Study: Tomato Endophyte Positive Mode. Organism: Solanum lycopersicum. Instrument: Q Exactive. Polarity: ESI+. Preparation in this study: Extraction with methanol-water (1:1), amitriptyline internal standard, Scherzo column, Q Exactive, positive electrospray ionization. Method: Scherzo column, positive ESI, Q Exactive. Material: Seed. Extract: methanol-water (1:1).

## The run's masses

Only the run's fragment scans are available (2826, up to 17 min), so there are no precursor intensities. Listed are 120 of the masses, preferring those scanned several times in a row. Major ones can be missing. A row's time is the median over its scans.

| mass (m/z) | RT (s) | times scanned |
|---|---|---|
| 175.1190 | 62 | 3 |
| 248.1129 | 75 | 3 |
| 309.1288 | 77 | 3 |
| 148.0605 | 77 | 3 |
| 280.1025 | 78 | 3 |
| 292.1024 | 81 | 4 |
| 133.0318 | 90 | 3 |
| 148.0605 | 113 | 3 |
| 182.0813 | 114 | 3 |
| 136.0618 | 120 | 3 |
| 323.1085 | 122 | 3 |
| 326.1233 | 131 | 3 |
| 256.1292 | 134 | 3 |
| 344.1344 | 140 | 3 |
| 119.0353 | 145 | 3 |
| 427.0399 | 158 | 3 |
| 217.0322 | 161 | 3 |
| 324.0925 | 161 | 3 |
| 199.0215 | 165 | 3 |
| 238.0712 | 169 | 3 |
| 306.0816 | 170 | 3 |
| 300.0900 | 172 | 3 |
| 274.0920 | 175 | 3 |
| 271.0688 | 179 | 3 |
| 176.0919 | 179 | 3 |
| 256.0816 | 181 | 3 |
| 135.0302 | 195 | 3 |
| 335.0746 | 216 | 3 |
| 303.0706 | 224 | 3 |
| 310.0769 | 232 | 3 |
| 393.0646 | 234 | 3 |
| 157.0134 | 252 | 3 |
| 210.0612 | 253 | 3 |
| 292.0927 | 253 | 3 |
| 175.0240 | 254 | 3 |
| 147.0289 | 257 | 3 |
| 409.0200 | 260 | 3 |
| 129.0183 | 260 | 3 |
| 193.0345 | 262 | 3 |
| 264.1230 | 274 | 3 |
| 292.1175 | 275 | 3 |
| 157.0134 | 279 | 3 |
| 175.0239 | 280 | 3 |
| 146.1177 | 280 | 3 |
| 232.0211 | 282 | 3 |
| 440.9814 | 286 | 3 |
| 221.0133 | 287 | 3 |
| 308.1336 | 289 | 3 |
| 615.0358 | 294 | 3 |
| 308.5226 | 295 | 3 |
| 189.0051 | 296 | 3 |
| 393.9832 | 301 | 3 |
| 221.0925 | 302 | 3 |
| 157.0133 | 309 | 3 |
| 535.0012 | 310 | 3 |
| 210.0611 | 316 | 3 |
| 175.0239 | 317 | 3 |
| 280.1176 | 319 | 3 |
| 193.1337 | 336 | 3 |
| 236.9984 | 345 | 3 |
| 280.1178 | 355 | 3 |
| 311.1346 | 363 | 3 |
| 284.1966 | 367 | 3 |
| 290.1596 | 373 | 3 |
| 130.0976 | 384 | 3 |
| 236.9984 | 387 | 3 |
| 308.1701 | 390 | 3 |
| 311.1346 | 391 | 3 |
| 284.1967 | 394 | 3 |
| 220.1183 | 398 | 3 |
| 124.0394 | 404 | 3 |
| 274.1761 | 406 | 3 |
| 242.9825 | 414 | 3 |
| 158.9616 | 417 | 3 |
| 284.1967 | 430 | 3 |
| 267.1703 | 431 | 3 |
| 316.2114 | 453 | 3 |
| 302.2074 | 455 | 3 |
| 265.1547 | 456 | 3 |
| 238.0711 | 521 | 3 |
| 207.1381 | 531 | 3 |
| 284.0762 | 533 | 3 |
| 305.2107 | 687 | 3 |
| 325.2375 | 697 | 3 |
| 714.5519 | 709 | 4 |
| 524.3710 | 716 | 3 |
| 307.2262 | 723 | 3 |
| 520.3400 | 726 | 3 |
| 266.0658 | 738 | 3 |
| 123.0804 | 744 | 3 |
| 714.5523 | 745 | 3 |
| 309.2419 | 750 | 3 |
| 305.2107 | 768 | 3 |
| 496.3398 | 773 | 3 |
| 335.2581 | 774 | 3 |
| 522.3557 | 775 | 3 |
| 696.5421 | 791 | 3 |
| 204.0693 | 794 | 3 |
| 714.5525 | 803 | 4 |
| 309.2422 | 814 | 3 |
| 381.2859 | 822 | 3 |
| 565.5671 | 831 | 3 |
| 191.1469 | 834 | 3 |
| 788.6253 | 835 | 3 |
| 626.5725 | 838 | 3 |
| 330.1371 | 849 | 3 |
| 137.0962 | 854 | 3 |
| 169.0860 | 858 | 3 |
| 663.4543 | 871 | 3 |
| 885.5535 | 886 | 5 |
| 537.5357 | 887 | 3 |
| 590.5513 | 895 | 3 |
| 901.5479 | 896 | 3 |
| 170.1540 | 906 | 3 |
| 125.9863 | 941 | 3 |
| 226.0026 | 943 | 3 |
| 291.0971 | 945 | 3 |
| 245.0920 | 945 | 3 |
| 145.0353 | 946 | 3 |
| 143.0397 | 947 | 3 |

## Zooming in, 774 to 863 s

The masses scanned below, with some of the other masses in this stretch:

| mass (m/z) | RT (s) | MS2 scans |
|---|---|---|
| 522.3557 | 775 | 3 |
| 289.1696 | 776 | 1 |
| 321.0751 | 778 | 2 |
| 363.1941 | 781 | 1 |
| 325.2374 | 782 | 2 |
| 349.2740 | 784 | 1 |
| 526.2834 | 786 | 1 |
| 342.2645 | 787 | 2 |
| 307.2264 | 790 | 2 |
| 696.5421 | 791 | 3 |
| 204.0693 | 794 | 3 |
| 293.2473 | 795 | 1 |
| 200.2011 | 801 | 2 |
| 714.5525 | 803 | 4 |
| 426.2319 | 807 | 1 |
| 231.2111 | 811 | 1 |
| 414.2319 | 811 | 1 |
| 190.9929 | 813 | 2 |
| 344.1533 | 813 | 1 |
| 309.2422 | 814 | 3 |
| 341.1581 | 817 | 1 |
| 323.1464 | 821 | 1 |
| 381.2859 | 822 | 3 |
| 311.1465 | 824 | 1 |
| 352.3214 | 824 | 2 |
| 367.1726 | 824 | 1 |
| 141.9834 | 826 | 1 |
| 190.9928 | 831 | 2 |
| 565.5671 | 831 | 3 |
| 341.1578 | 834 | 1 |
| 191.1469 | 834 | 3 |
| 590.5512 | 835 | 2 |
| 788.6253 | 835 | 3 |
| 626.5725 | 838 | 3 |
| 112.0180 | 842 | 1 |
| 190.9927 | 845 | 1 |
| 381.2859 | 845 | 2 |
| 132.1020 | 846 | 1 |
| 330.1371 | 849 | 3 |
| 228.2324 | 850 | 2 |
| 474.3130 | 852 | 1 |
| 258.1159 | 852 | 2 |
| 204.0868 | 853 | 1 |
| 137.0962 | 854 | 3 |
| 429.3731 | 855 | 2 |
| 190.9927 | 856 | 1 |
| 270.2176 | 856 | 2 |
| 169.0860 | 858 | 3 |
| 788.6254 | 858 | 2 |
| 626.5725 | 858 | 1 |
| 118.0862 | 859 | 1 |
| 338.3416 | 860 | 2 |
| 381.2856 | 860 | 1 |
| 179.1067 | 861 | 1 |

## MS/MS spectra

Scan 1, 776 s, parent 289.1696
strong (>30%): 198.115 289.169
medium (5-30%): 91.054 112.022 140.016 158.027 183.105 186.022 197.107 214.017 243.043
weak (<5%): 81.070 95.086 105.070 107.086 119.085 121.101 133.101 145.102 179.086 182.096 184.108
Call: Tentatively DTPD, Cc1ccccc1Nc1ccc(Nc2ccccc2C)cc1 or a related isomer (C20H20N2, [M+H]+).
Assigned peaks:
  91.054 C7H7+
  197.107 C13H13N2+ loss of C7H8
  198.115 C13H14N2+•
  289.169 C20H21N2+ precursor
Candidates for C20H20N2 [M+H]+, with the chance of each:
  DTPD, Cc1ccccc1Nc1ccc(Nc2ccccc2C)cc1 0.45
  Cc1ccc(Nc2ccc(Nc3ccccc3C)cc2)cc1 0.03
  something else 0.52

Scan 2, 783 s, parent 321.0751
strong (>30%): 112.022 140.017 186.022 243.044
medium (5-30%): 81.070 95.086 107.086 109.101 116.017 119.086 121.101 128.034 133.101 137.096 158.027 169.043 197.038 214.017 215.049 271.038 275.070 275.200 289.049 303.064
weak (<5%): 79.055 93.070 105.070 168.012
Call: C11H17N2O7S+; most likely C11H16N2O7S as [M+H]+. No structure assigned. Likely class: Carboxylic acids and derivatives.
Assigned peaks:
  79.055 C6H7+
  81.070 C6H9+
  93.070 C7H9+
  95.086 C7H11+
  105.070 C8H9+
  107.086 C8H11+
  109.101 C8H13+
  112.022 C5H6NS+
  116.017 C4H6NOS+
  119.086 C9H11+
  121.101 C9H13+
  128.034 C5H6NO3+
  133.101 C10H13+
  137.096 C9H13O+
  140.017 C6H6NOS+
  158.027 C6H8NO2S+
  168.012 C7H6NO2S+
  169.043 C7H9N2OS+
  186.022 C7H8NO3S+
  197.038 C8H9N2O2S+
  214.017 C8H8NO4S+
  215.049 C8H11N2O3S+
  243.044 C9H11N2O4S+ loss of C2H6O3
  271.038 C10H11N2O5S+
  275.070 C10H15N2O5S+ loss of CH2O2
  289.049 C10H13N2O6S+ loss of CH4O
  303.064 C11H15N2O6S+ loss of H2O

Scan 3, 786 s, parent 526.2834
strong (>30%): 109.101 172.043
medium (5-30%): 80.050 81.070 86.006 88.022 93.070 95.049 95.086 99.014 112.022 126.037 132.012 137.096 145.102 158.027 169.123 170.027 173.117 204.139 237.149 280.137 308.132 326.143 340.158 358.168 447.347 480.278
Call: Composition C27H44NO7S+; not identified further.
Assigned peaks:
  80.050 C5H6N+
  81.070 C6H9+
  86.006 C3H4NS+
  88.022 C3H6NS+
  93.070 C7H9+
  95.049 C6H7O+
  95.086 C7H11+
  109.101 C8H13+
  112.022 C5H6NS+
  126.037 C6H8NS+
  132.012 C4H6NO2S+
  137.096 C9H13O+
  145.102 C11H13+
  158.027 C6H8NO2S+
  169.123 C10H17O2+
  170.027 C7H8NO2S+
  172.043 C7H10NO2S+
  173.117 C9H17O3+
  204.139 C13H18NO+
  237.149 C14H21O3+
  280.137 C15H22NO2S+
  308.132 C16H22NO3S+
  326.143 C16H24NO4S+
  340.158 C17H26NO4S+
  358.168 C17H28NO5S+
  480.278 C26H42NO5S+ loss of CH2O2

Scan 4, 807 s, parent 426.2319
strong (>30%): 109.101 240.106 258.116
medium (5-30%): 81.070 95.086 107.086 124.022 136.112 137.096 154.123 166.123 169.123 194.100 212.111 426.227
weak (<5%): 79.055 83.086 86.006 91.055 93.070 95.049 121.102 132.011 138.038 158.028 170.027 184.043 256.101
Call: Best ion formula, uncertain: C22H36NO5S+.
Assigned peaks:
  79.055 C6H7+
  81.070 C6H9+
  91.055 C7H7+
  93.070 C7H9+
  95.049 C6H7O+
  95.086 C7H11+
  107.086 C8H11+
  109.101 C8H13+
  124.022 C6H6NS+
  132.011 C4H6NO2S+
  136.112 C9H14N+
  137.096 C9H13O+
  154.123 C9H16NO+
  166.123 C10H16NO+
  169.123 C10H17O2+
  170.027 C7H8NO2S+
  194.100 C11H16NS+
  212.111 C11H18NOS+
  240.106 C12H18NO2S+
  258.116 C12H20NO3S+
  426.227 C22H36NO5S+ precursor

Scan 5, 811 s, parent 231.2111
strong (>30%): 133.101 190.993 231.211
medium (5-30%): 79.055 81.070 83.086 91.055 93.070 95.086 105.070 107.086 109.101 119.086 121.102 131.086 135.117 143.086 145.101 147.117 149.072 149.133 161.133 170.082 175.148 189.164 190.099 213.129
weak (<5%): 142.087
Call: Composition C17H27+; not identified further.
Assigned peaks:
  79.055 C6H7+
  81.070 C6H9+
  83.086 C6H11+
  91.055 C7H7+
  93.070 C7H9+
  95.086 C7H11+
  105.070 C8H9+
  107.086 C8H11+
  109.101 C8H13+
  119.086 C9H11+
  121.102 C9H13+
  131.086 C10H11+
  133.101 C10H13+ loss of C7H14
  135.117 C10H15+ loss of C7H12
  145.101 C11H13+ loss of C6H14
  147.117 C11H15+ loss of C6H12
  149.133 C11H17+ loss of C6H10
  161.133 C12H17+ loss of C5H10
  175.148 C13H19+ loss of C4H8
  189.164 C14H21+ loss of C3H6
  231.211 C17H27+ precursor

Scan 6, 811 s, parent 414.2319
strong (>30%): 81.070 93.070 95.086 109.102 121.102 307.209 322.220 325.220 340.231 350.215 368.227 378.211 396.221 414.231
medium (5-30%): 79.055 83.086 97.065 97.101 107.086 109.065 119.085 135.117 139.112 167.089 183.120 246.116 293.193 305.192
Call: Composition C21H36NO5S+; not identified further.
Assigned peaks:
  79.055 C6H7+
  81.070 C6H9+
  83.086 C6H11+
  93.070 C7H9+
  95.086 C7H11+
  97.065 C6H9O+
  97.101 C7H13+
  107.086 C8H11+
  109.065 C7H9O+
  109.102 C8H13+
  119.085 C9H11+
  121.102 C9H13+
  135.117 C10H15+
  139.112 C9H15O+
  167.089 C10H15S+
  183.120 C11H19S+
  246.116 C11H20NO3S+
  293.193 C18H29OS+
  307.209 C19H31OS+
  322.220 C19H32NOS+ loss of C2H4O4
  325.220 C19H33O2S+ loss of C2H3NO3
  340.231 C19H34NO2S+ loss of C2H2O3
  350.215 C20H32NO2S+ loss of CH2O2 + H2O
  368.227 C20H34NO3S+ loss of CH2O2
  378.211 C21H32NO3S+ loss of 2 H2O
  396.221 C21H34NO4S+ loss of H2O
  414.231 C21H36NO5S+ precursor

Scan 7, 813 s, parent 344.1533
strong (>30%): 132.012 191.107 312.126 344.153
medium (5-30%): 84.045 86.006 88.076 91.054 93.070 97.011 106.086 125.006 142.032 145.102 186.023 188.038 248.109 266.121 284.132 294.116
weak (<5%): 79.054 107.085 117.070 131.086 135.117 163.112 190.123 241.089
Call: Best ion formula, uncertain: C16H26NO5S+.
Assigned peaks:
  79.054 C6H7+
  84.045 C4H6NO+
  86.006 C3H4NS+
  88.076 C4H10NO+
  91.054 C7H7+
  93.070 C7H9+
  97.011 C5H5S+
  106.086 C4H12NO2+
  107.085 C8H11+
  117.070 C9H9+
  125.006 C6H5OS+
  131.086 C10H11+
  132.012 C4H6NO2S+
  135.117 C10H15+
  142.032 C6H8NOS+
  145.102 C11H13+
  163.112 C11H15O+
  186.023 C7H8NO3S+
  188.038 C7H10NO3S+
  190.123 C12H16NO+
  191.107 C12H15O2+
  241.089 C12H17O3S+
  266.121 C14H20NO2S+ loss of C2H6O3
  284.132 C14H22NO3S+ loss of C2H4O2
  294.116 C15H20NO3S+
  312.126 C15H22NO4S+ loss of CH4O
  344.153 C16H26NO5S+ precursor

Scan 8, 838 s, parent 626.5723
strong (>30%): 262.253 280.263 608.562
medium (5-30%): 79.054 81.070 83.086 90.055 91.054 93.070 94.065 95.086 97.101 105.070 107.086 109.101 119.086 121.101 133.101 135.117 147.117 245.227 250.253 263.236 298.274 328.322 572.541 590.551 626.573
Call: Composition C38H76NO5+; not identified further.
Assigned peaks:
  79.054 C6H7+
  81.070 C6H9+
  83.086 C6H11+
  90.055 C3H8NO2+
  91.054 C7H7+
  93.070 C7H9+
  94.065 C6H8N+
  95.086 C7H11+
  97.101 C7H13+
  105.070 C8H9+
  107.086 C8H11+
  109.101 C8H13+
  119.086 C9H11+
  121.101 C9H13+
  133.101 C10H13+
  135.117 C10H15+
  147.117 C11H15+
  245.227 C18H29+
  250.253 C17H32N+
  262.253 C18H32N+
  263.236 C18H31O+
  280.263 C18H34NO+
  298.274 C18H36NO2+
  328.322 C20H42NO2+
  572.541 C38H70NO2+ loss of 3 H2O
  590.551 C38H72NO3+ loss of 2 H2O
  608.562 C38H74NO4+ loss of H2O
  626.573 C38H76NO5+ precursor

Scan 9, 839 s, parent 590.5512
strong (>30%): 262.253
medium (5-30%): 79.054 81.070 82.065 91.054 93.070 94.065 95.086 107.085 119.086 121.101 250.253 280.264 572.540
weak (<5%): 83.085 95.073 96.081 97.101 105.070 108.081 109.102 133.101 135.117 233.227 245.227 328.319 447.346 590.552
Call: Composition C38H72NO3+; not identified further.
Assigned peaks:
  79.054 C6H7+
  81.070 C6H9+
  82.065 C5H8N+
  91.054 C7H7+
  93.070 C7H9+
  94.065 C6H8N+
  95.086 C7H11+
  105.070 C8H9+
  107.085 C8H11+
  109.102 C8H13+
  119.086 C9H11+
  121.101 C9H13+
  233.227 C17H29+
  245.227 C18H29+
  250.253 C17H32N+
  262.253 C18H32N+
  280.264 C18H34NO+
  572.540 C38H70NO2+ loss of H2O
  590.552 C38H72NO3+ precursor

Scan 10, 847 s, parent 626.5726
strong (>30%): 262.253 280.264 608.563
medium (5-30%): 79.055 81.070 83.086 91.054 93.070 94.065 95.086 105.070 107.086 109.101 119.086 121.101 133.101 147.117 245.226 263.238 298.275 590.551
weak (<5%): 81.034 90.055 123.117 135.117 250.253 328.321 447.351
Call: Composition C38H76NO5+; not identified further.
Assigned peaks:
  79.055 C6H7+
  81.034 C5H5O+
  81.070 C6H9+
  83.086 C6H11+
  90.055 C3H8NO2+
  91.054 C7H7+
  93.070 C7H9+
  94.065 C6H8N+
  95.086 C7H11+
  105.070 C8H9+
  107.086 C8H11+
  109.101 C8H13+
  119.086 C9H11+
  121.101 C9H13+
  123.117 C9H15+
  133.101 C10H13+
  135.117 C10H15+
  147.117 C11H15+
  245.226 C18H29+
  250.253 C17H32N+
  262.253 C18H32N+
  263.238 C18H31O+
  280.264 C18H34NO+
  298.275 C18H36NO2+
  328.321 C20H42NO2+
  590.551 C38H72NO3+ loss of 2 H2O
  608.563 C38H74NO4+ loss of H2O

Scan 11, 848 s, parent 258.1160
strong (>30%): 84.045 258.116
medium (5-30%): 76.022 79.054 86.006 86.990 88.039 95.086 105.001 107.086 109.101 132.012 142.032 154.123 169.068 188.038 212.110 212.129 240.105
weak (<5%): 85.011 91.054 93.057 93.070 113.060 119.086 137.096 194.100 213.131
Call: Composition C12H20NO3S+; not identified further. Likely class: Carboxylic acids and derivatives.
Assigned peaks:
  76.022 C2H6NS+
  79.054 C6H7+
  84.045 C4H6NO+
  85.011 C4H5S+
  86.006 C3H4NS+
  86.990 C3H3OS+
  88.039 C3H6NO2+
  91.054 C7H7+
  93.070 C7H9+
  95.086 C7H11+
  105.001 C3H5O2S+
  107.086 C8H11+
  109.101 C8H13+
  119.086 C9H11+
  132.012 C4H6NO2S+
  137.096 C9H13O+
  142.032 C6H8NOS+
  154.123 C9H16NO+
  169.068 C9H13OS+ loss of C3H7NO2
  188.038 C7H10NO3S+ loss of C5H10
  212.110 C11H18NOS+ loss of CH2O2
  212.129 C11H18NO3+ loss of CH2S
  240.105 C12H18NO2S+ loss of H2O
  258.116 C12H20NO3S+ precursor

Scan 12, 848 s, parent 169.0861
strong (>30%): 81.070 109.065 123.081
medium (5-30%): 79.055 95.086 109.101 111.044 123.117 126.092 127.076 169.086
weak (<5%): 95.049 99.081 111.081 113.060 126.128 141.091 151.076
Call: C9H13O3+; most likely C9H12O3 as [M+H]+. No structure assigned.
Assigned peaks:
  79.055 C6H7+ loss of C3H6O3
  81.070 C6H9+ loss of C3H4O3
  95.086 C7H11+ loss of C2H2O3
  109.065 C7H9O+ loss of C2H4O2
  111.044 C6H7O2+ loss of C3H6O
  123.081 C8H11O+ loss of CH2O2
  127.076 C7H11O2+ loss of C2H2O
  141.091 C8H13O2+ loss of CO
  169.086 C9H13O3+ precursor
Candidates for C9H12O3 [M+H]+, with the chance of each:
  3-methyl-2-(3-oxobutyl)-2H-furan-5-one, CC(=O)CCC1OC(=O)C=C1C 0.40
  3,5-dimethyl-5-(2-oxopropyl)furan-2-one, CC(=O)CC1(C)C=C(C)C(=O)O1 0.10
  CC(=O)CCC1=C(C)COC1=O (in silico) 0.05
  something else 0.45

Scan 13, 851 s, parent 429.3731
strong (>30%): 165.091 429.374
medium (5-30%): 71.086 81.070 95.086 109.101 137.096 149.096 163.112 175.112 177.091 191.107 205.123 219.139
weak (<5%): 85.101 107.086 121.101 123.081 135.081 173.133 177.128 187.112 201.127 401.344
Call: Composition C29H49O2+; not identified further.
Assigned peaks:
  71.086 C5H11+
  81.070 C6H9+
  85.101 C6H13+
  95.086 C7H11+
  109.101 C8H13+
  135.081 C9H11O+
  137.096 C9H13O+
  149.096 C10H13O+
  163.112 C11H15O+
  165.091 C10H13O2+
  175.112 C12H15O+
  177.091 C11H13O2+
  191.107 C12H15O2+
  205.123 C13H17O2+
  219.139 C14H19O2+
  429.374 C29H49O2+ precursor

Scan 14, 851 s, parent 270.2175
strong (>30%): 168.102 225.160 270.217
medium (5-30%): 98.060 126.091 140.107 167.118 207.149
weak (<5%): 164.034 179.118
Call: C14H28N3O2+; most likely C14H27N3O2 as [M+H]+. No structure assigned.
Assigned peaks:
  98.060 C5H8NO+
  126.091 C7H12NO+
  140.107 C8H14NO+
  167.118 C9H15N2O+
  168.102 C9H14NO2+
  207.149 C12H19N2O+
  225.160 C12H21N2O2+ loss of C2H7N
  270.217 C14H28N3O2+ precursor

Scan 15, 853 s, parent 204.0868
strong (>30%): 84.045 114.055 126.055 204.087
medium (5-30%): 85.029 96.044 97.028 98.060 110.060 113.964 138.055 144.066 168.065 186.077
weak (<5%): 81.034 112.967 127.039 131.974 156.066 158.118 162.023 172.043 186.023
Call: Composition C8H14NO5+; not identified further.
Assigned peaks:
  84.045 C4H6NO+
  85.029 C4H5O2+
  96.044 C5H6NO+
  97.028 C5H5O2+
  98.060 C5H8NO+
  110.060 C6H8NO+ loss of C2H6O4
  114.055 C5H8NO2+ loss of C3H6O3
  126.055 C6H8NO2+ loss of C2H6O3
  138.055 C7H8NO2+
  144.066 C6H10NO3+ loss of C2H4O2
  168.065 C8H10NO3+ loss of 2 H2O
  186.077 C8H12NO4+ loss of H2O
  204.087 C8H14NO5+ precursor

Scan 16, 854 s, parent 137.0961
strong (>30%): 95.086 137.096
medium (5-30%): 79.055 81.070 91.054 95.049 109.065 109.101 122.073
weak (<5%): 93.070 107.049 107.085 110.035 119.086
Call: Composition C9H13O+; not identified further.
Assigned peaks:
  79.055 C6H7+ loss of C3H6O
  81.070 C6H9+ loss of C3H4O
  91.054 C7H7+ loss of C2H6O
  93.070 C7H9+ loss of C2H4O
  95.049 C6H7O+ loss of C3H6
  95.086 C7H11+ loss of C2H2O
  107.049 C7H7O+ loss of C2H6
  109.065 C7H9O+ loss of C2H4
  109.101 C8H13+ loss of CO
  119.086 C9H11+ loss of H2O
  122.073 C8H10O+•
  137.096 C9H13O+ precursor
Candidates for C9H12O [M+H]+, with the chance of each:
  4-Ethyl-2-methylphenol, CCc1ccc(O)c(C)c1 0.05
  2-Ethyl-6-methylphenol, CCc1cccc(C)c1O 0.04
  Cc1ccc(C(C)O)cc1 0.04
  2-Ethyl-4-methylphenol, CCc1cc(C)ccc1O 0.03
  something else 0.84

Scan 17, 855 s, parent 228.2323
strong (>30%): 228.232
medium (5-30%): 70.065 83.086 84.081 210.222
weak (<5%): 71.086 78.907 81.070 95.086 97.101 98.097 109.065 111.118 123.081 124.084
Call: C14H30NO+; most likely C14H29NO as [M+H]+. No structure assigned.
Assigned peaks:
  70.065 C4H8N+
  71.086 C5H11+
  81.070 C6H9+
  83.086 C6H11+
  84.081 C5H10N+
  95.086 C7H11+
  97.101 C7H13+
  98.097 C6H12N+
  111.118 C8H15+
  210.222 C14H28N+ loss of H2O
  228.232 C14H30NO+ precursor
Candidates for C14H29NO [M+H]+, with the chance of each:
  N-tetradecylidenehydroxylamine, CCCCCCCCCCCCCC=NO 0.15
  something else 0.85

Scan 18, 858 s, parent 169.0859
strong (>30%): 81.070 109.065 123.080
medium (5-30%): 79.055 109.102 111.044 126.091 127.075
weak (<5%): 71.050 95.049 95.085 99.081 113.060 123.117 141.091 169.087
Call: C9H13O3+; most likely C9H12O3 as [M+H]+. No structure assigned.
Assigned peaks:
  79.055 C6H7+ loss of C3H6O3
  81.070 C6H9+ loss of C3H4O3
  109.065 C7H9O+ loss of C2H4O2
  111.044 C6H7O2+ loss of C3H6O
  123.080 C8H11O+ loss of CH2O2
  127.075 C7H11O2+ loss of C2H2O
  169.087 C9H13O3+ precursor
Candidates for C9H12O3 [M+H]+, with the chance of each:
  3-methyl-2-(3-oxobutyl)-2H-furan-5-one, CC(=O)CCC1OC(=O)C=C1C 0.40
  3,5-dimethyl-5-(2-oxopropyl)furan-2-one, CC(=O)CC1(C)C=C(C)C(=O)O1 0.10
  CC(=O)CCC1=C(C)COC1=O (in silico) 0.05
  something else 0.45

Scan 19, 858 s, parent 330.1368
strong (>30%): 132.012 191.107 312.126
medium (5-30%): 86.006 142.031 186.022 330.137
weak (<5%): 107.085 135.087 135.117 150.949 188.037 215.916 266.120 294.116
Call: Composition C15H24NO5S+; not identified further.
Assigned peaks:
  86.006 C3H4NS+
  107.085 C8H11+
  132.012 C4H6NO2S+
  142.031 C6H8NOS+
  186.022 C7H8NO3S+
  188.037 C7H10NO3S+
  191.107 C12H15O2+
  266.120 C14H20NO2S+ loss of CH2O2 + H2O
  294.116 C15H20NO3S+ loss of 2 H2O
  312.126 C15H22NO4S+ loss of H2O
  330.137 C15H24NO5S+ precursor

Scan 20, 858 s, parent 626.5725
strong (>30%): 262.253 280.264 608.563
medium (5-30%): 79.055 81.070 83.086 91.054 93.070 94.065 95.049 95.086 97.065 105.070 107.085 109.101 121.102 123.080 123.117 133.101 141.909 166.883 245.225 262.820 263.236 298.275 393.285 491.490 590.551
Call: C38H76NO5+; most likely C38H75NO5 as [M+H]+. No structure assigned.
Assigned peaks:
  79.055 C6H7+
  81.070 C6H9+
  83.086 C6H11+
  91.054 C7H7+
  93.070 C7H9+
  94.065 C6H8N+
  95.049 C6H7O+
  95.086 C7H11+
  97.065 C6H9O+
  105.070 C8H9+
  107.085 C8H11+
  109.101 C8H13+
  121.102 C9H13+
  123.080 C8H11O+
  123.117 C9H15+
  133.101 C10H13+
  262.253 C18H32N+
  263.236 C18H31O+
  280.264 C18H34NO+
  298.275 C18H36NO2+
  590.551 C38H72NO3+ loss of 2 H2O
  608.563 C38H74NO4+ loss of H2O

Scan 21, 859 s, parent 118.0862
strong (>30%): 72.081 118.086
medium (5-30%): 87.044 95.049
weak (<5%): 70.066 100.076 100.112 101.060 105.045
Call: Composition C5H12NO2+; not identified further.
Assigned peaks:
  72.081 C4H10N+ loss of CH2O2
  87.044 C4H7O2+ loss of CH5N
  118.086 C5H12NO2+ precursor

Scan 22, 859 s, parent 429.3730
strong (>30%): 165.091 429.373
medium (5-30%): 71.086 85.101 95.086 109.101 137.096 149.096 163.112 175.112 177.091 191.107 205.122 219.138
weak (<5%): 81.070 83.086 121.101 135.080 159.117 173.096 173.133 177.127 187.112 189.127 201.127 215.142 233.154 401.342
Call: Composition C29H49O2+; not identified further. Likely class: Prenol lipids.
Assigned peaks:
  71.086 C5H11+
  81.070 C6H9+
  85.101 C6H13+
  95.086 C7H11+
  109.101 C8H13+
  137.096 C9H13O+
  149.096 C10H13O+
  163.112 C11H15O+
  165.091 C10H13O2+
  175.112 C12H15O+
  177.091 C11H13O2+
  191.107 C12H15O2+
  205.122 C13H17O2+
  219.138 C14H19O2+
  429.373 C29H49O2+ precursor

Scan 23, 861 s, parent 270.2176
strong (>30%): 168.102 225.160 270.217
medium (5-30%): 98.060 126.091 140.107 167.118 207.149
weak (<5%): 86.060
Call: C14H28N3O2+; most likely C14H27N3O2 as [M+H]+. No structure assigned.
Assigned peaks:
  98.060 C5H8NO+
  126.091 C7H12NO+
  140.107 C8H14NO+
  167.118 C9H15N2O+
  168.102 C9H14NO2+
  207.149 C12H19N2O+
  225.160 C12H21N2O2+ loss of C2H7N
  270.217 C14H28N3O2+ precursor

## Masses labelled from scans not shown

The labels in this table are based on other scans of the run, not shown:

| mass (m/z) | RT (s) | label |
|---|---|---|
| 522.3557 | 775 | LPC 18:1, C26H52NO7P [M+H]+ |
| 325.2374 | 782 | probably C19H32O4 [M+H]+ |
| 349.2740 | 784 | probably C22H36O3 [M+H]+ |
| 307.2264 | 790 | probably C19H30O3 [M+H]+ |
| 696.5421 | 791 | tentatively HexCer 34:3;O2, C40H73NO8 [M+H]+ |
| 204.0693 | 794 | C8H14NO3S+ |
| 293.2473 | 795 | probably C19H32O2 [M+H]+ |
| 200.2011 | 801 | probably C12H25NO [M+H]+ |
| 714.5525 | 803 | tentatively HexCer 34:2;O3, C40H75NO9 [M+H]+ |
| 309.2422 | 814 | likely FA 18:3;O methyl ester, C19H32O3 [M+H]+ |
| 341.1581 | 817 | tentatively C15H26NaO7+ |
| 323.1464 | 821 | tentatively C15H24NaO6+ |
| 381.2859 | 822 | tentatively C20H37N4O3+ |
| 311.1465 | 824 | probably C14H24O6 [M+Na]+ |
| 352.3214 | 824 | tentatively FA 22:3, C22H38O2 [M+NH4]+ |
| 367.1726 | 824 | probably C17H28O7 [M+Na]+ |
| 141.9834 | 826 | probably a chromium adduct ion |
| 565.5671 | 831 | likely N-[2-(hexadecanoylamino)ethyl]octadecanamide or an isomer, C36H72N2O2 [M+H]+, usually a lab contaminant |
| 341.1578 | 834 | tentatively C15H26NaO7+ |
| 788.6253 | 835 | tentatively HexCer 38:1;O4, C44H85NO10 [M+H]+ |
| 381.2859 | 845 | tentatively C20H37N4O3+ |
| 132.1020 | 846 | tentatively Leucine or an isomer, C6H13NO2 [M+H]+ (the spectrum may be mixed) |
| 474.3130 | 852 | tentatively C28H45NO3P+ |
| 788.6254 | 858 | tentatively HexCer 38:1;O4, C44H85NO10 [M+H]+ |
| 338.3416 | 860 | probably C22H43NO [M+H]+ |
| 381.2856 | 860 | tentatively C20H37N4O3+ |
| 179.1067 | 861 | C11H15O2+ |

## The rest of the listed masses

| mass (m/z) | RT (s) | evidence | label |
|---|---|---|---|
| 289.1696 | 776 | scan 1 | tentatively DTPD or an isomer, C20H20N2 [M+H]+, usually a lab contaminant |
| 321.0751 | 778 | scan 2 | probably C11H16N2O7S [M+H]+ |
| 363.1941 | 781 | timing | probably [M+K]+ of the molecule that gives 325.2374 (C19H32O4) |
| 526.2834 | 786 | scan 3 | C27H44NO7S+ |
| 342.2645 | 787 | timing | probably [M+NH4]+ of the molecule that gives 325.2374 (C19H32O4) |
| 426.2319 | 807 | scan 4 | tentatively C22H36NO5S+ |
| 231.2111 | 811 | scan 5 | C17H27+ |
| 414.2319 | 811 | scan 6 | C21H36NO5S+ |
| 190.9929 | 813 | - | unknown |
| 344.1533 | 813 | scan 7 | tentatively C16H26NO5S+ |
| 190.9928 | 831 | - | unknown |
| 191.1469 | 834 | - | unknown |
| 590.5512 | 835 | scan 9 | C38H72NO3+ |
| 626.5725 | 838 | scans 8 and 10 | C38H76NO5+ |
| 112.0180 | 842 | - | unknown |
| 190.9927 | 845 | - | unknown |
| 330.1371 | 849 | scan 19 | C15H24NO5S+ |
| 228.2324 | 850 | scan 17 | probably C14H29NO [M+H]+ |
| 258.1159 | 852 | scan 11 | C12H20NO3S+ |
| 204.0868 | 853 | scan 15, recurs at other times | C8H14NO5+ (perhaps background, or a peak's tail) |
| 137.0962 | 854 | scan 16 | C9H13O+ |
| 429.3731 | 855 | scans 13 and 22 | C29H49O2+ |
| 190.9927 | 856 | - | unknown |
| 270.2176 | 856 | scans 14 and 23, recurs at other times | probably C14H27N3O2 [M+H]+ (perhaps background, or a peak's tail) |
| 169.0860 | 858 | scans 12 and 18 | probably C9H12O3 [M+H]+ |
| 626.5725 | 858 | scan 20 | probably C38H75NO5 [M+H]+ |
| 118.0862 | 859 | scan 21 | C5H12NO2+ |

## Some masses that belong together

- At 782 s, 3 masses probably come from one molecule, C19H32O4: 325.2374 [M+H]+, 342.2645 [M+NH4]+ and 363.1941 [M+K]+.